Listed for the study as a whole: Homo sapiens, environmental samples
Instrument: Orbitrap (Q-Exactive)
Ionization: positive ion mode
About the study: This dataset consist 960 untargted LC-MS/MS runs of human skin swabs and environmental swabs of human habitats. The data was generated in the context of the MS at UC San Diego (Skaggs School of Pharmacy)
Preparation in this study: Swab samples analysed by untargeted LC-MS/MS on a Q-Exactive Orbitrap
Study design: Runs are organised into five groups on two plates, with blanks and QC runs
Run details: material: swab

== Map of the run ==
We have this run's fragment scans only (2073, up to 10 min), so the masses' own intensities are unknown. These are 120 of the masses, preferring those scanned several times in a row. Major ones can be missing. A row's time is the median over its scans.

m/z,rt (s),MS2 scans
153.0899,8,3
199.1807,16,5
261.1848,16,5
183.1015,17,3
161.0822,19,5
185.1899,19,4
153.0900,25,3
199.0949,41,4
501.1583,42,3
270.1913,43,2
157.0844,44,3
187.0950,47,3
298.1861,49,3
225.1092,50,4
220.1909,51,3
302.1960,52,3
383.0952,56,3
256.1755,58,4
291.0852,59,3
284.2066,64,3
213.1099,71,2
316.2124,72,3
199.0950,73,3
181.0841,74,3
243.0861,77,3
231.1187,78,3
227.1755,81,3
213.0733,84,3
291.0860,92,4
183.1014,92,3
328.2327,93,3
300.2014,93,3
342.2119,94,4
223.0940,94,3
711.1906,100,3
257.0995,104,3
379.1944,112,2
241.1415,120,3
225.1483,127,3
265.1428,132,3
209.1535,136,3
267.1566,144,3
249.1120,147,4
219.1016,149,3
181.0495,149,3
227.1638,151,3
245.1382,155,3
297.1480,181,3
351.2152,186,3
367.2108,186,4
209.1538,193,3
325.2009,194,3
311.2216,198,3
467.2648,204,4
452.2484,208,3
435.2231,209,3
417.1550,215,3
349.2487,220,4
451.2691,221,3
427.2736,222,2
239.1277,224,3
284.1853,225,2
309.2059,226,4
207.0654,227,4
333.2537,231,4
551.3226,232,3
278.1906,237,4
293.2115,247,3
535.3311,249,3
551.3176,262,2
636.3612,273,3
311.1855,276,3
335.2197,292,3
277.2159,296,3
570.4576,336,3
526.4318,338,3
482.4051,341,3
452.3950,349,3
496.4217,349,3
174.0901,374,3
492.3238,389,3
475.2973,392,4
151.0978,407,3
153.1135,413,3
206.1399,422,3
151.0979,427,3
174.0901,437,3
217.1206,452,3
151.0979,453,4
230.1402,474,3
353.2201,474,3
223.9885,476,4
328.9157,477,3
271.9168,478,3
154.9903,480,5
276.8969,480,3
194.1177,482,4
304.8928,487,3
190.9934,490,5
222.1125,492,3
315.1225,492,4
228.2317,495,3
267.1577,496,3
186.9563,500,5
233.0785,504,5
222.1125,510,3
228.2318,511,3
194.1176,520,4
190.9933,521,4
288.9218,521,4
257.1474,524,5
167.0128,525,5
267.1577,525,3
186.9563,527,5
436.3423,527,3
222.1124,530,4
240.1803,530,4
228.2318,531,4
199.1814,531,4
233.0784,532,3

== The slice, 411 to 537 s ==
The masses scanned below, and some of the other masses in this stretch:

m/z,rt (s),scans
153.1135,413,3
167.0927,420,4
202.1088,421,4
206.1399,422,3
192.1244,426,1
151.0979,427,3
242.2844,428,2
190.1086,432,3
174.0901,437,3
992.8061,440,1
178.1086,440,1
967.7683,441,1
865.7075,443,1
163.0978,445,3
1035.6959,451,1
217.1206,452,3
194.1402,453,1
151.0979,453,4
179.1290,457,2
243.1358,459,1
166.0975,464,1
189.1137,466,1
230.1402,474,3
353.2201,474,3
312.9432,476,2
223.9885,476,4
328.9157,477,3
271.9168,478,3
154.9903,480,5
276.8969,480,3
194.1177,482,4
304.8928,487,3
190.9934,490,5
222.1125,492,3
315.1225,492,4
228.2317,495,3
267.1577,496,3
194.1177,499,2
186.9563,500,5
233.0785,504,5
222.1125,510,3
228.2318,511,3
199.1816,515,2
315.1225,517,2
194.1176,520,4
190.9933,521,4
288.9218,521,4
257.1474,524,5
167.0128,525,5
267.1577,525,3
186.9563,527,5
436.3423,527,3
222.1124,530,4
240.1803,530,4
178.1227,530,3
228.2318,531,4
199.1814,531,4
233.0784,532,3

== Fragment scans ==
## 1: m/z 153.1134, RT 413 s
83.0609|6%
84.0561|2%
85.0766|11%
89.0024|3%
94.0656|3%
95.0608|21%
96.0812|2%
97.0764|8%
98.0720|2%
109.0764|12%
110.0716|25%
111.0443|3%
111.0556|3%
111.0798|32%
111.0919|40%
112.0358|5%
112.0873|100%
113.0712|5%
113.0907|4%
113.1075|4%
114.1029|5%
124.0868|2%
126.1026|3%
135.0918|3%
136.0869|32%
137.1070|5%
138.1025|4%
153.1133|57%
The ion is C7H13N4+.

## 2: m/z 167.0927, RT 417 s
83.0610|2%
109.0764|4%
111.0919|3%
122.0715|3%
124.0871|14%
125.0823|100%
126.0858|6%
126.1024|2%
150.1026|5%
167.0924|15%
The ion is C7H11N4O+. Likely class: Organonitrogen compounds.

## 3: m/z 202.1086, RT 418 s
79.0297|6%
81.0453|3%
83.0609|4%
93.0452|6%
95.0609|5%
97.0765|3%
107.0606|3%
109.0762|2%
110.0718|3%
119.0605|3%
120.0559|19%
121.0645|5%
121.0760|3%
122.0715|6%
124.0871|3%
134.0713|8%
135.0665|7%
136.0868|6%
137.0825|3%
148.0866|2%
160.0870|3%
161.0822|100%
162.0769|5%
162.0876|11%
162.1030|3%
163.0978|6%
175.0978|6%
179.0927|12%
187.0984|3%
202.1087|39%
The ion is C10H12N5+.

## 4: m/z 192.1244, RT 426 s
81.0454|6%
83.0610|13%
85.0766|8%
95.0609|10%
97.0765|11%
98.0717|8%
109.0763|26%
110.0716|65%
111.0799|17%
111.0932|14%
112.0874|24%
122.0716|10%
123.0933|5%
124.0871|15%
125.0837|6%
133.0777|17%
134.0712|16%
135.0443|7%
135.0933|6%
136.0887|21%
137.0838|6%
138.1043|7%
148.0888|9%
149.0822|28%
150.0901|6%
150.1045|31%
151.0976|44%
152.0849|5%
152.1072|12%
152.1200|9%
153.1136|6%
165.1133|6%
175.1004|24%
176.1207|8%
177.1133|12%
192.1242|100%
The ion is C9H14N5+.

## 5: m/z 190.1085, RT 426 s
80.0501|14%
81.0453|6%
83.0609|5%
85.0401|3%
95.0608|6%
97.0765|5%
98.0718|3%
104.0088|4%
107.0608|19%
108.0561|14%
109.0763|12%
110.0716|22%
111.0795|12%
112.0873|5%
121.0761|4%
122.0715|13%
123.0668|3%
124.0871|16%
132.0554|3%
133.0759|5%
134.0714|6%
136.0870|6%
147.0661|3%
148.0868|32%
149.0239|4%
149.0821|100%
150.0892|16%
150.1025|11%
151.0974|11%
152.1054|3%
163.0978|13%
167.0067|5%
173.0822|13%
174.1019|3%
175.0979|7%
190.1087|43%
The ion is C9H12N5+.

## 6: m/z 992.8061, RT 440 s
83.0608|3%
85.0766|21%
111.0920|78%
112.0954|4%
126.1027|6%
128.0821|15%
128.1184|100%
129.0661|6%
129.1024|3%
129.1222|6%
Small ions: 129.0661 C5H9N2O2+, 128.1184 C6H14N3+, 126.1027 C6H12N3+, 111.0920 C6H11N2+, 85.0766 C4H9N2+. No formula scored well. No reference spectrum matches.

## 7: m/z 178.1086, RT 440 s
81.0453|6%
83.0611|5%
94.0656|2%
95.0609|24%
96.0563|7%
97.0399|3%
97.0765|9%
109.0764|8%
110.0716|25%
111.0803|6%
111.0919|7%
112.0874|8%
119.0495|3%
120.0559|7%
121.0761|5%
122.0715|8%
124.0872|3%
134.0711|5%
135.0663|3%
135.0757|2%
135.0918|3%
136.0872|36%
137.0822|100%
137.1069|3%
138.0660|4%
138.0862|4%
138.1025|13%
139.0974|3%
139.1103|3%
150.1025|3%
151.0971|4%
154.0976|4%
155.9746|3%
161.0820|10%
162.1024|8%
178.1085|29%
The ion is C8H12N5+.

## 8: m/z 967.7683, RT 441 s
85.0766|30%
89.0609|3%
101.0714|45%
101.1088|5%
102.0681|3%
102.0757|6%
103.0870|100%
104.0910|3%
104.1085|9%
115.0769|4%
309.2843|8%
Small ions: 103.0870 C4H11N2O+, 101.0714 C4H9N2O+, 85.0766 C4H9N2+. No formula scored well. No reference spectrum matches.

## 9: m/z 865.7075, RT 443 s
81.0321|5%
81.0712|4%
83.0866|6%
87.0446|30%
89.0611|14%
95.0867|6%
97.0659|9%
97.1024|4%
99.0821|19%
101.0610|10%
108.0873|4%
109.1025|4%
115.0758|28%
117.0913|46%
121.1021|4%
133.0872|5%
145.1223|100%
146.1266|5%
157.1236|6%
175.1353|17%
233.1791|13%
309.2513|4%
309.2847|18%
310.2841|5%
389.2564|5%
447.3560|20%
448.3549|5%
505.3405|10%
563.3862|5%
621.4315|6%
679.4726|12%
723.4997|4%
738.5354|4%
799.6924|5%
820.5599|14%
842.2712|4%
Small ions: 117.0913 C6H13O2+, 115.0758 C6H11O2+, 87.0446 C4H7O2+. No formula scored well. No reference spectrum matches.

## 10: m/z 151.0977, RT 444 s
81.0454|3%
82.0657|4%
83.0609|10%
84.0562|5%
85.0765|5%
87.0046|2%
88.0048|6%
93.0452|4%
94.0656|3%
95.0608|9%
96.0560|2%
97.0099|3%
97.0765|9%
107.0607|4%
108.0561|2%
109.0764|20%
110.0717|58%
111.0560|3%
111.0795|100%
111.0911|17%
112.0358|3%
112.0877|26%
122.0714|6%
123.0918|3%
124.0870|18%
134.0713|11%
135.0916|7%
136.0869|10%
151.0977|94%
The ion is C7H11N4+.

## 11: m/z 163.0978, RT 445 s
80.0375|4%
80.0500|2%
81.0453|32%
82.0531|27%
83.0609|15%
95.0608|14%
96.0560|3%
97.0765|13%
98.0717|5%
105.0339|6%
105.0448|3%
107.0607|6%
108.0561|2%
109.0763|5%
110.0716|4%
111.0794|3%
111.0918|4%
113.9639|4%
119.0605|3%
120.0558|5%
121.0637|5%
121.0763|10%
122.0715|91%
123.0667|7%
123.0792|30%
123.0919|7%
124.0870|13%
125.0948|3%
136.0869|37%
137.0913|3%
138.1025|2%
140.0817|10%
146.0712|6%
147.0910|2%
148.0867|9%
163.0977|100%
The ion is C8H11N4+.

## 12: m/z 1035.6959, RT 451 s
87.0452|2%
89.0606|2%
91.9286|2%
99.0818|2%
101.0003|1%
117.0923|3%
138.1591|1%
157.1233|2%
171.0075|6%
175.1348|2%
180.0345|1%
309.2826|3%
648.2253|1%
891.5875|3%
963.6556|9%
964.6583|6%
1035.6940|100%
Small ions: 157.1233 C9H17O2+, 89.0606 C4H9O2+. No formula scored well. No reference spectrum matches.

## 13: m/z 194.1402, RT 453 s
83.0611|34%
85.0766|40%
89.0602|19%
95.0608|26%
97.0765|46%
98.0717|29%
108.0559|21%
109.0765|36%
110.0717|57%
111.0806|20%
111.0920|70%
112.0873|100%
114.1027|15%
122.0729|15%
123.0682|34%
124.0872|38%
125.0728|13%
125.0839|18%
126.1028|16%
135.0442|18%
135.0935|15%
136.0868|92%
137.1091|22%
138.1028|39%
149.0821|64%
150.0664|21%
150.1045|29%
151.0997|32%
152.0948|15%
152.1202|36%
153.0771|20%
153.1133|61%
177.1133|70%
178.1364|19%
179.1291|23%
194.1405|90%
The ion is C9H16N5+.

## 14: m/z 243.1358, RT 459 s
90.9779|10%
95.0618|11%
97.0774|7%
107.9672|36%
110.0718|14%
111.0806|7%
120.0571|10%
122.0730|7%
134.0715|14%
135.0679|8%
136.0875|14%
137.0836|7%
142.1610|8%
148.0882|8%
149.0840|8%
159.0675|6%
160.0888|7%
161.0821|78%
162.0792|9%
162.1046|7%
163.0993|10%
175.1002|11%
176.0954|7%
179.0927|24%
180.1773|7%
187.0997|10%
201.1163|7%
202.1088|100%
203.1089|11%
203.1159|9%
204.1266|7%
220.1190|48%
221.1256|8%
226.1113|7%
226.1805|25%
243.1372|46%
The ion is C12H15N6+. Another ion of the same compound would help confirm this.

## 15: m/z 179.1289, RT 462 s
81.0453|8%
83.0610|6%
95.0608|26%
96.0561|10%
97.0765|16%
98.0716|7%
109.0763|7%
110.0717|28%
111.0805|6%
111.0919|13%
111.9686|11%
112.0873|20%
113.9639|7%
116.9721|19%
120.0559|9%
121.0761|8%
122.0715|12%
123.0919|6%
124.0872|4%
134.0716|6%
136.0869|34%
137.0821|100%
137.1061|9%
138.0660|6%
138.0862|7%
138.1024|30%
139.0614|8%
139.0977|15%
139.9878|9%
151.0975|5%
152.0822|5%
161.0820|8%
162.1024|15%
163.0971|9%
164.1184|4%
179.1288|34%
The ion is C9H15N4+.

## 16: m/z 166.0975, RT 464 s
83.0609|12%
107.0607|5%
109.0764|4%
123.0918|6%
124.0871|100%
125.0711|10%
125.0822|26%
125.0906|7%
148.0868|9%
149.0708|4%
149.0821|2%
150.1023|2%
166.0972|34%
The ion is C8H12N3O+.

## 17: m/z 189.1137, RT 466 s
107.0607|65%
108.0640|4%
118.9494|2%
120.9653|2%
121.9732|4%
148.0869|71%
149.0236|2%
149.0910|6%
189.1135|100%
The ion is C10H13N4+.

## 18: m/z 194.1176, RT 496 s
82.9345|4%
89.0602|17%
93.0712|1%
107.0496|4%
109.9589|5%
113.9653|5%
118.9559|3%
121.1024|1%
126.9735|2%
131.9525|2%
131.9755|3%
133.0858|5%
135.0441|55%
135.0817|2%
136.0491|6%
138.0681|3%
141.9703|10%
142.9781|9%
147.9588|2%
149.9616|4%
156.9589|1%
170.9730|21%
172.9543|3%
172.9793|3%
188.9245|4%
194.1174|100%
The ion is C11H16NO2+.

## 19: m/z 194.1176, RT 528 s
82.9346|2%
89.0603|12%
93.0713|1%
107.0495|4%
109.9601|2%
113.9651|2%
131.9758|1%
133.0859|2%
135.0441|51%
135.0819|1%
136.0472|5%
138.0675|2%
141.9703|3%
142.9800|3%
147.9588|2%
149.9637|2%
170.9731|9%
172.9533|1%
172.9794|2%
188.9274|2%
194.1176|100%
The ion is C11H16NO2+.

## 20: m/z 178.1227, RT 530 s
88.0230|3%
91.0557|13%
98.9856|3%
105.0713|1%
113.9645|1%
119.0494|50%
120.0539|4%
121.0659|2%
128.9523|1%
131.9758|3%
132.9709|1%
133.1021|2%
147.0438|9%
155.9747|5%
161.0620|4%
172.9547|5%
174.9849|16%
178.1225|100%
The ion is C11H16NO+.

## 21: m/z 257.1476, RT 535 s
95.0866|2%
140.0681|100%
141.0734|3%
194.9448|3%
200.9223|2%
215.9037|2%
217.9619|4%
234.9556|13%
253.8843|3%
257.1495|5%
The ion is C10H22N2NaO4+. Likely class: Carboxylic acids and derivatives.

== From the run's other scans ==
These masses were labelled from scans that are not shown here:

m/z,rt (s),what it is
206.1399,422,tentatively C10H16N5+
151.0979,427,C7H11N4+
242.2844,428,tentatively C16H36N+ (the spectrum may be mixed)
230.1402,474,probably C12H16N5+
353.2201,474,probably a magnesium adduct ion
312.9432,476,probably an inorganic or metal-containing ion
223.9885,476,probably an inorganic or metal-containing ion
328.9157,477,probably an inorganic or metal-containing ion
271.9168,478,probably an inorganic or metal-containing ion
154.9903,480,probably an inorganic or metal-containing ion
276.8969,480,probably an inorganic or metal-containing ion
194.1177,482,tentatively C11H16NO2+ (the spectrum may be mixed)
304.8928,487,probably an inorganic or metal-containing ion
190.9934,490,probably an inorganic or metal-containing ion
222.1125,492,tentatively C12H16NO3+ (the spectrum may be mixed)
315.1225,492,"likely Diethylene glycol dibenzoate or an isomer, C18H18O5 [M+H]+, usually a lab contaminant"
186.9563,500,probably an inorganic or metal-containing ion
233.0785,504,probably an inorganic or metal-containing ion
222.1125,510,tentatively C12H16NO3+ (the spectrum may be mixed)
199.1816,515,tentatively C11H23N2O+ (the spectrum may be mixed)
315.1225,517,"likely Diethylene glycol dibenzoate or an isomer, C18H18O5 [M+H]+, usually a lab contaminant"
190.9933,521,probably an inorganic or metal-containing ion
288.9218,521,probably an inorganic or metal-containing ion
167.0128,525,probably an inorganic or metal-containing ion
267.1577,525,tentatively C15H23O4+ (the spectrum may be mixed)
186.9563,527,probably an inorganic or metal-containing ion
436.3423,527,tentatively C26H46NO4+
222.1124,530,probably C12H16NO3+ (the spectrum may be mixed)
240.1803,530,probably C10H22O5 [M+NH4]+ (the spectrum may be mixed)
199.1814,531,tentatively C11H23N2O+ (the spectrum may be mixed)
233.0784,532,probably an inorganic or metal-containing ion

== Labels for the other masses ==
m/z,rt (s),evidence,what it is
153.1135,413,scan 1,C7H13N4+
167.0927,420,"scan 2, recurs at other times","C7H11N4O+ (perhaps background, or a peak's tail)"
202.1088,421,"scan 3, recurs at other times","C10H12N5+ (perhaps background, or a peak's tail)"
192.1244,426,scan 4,C9H14N5+
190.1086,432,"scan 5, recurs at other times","C9H12N5+ (perhaps background, or a peak's tail)"
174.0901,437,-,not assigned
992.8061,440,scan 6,not assigned
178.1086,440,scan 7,C8H12N5+
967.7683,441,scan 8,not assigned
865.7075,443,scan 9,not assigned
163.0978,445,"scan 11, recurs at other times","C8H11N4+ (perhaps background, or a peak's tail)"
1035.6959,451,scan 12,not assigned
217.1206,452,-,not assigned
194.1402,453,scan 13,C9H16N5+
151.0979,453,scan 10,C7H11N4+
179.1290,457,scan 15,C9H15N4+
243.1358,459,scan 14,probably C12H15N6+
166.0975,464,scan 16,C8H12N3O+
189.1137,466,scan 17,C10H13N4+
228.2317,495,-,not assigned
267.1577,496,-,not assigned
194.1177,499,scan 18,C11H16NO2+
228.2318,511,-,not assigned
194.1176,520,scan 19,C11H16NO2+
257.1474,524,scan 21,C10H22N2NaO4+
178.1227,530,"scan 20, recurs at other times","C11H16NO+ (perhaps background, or a peak's tail)"
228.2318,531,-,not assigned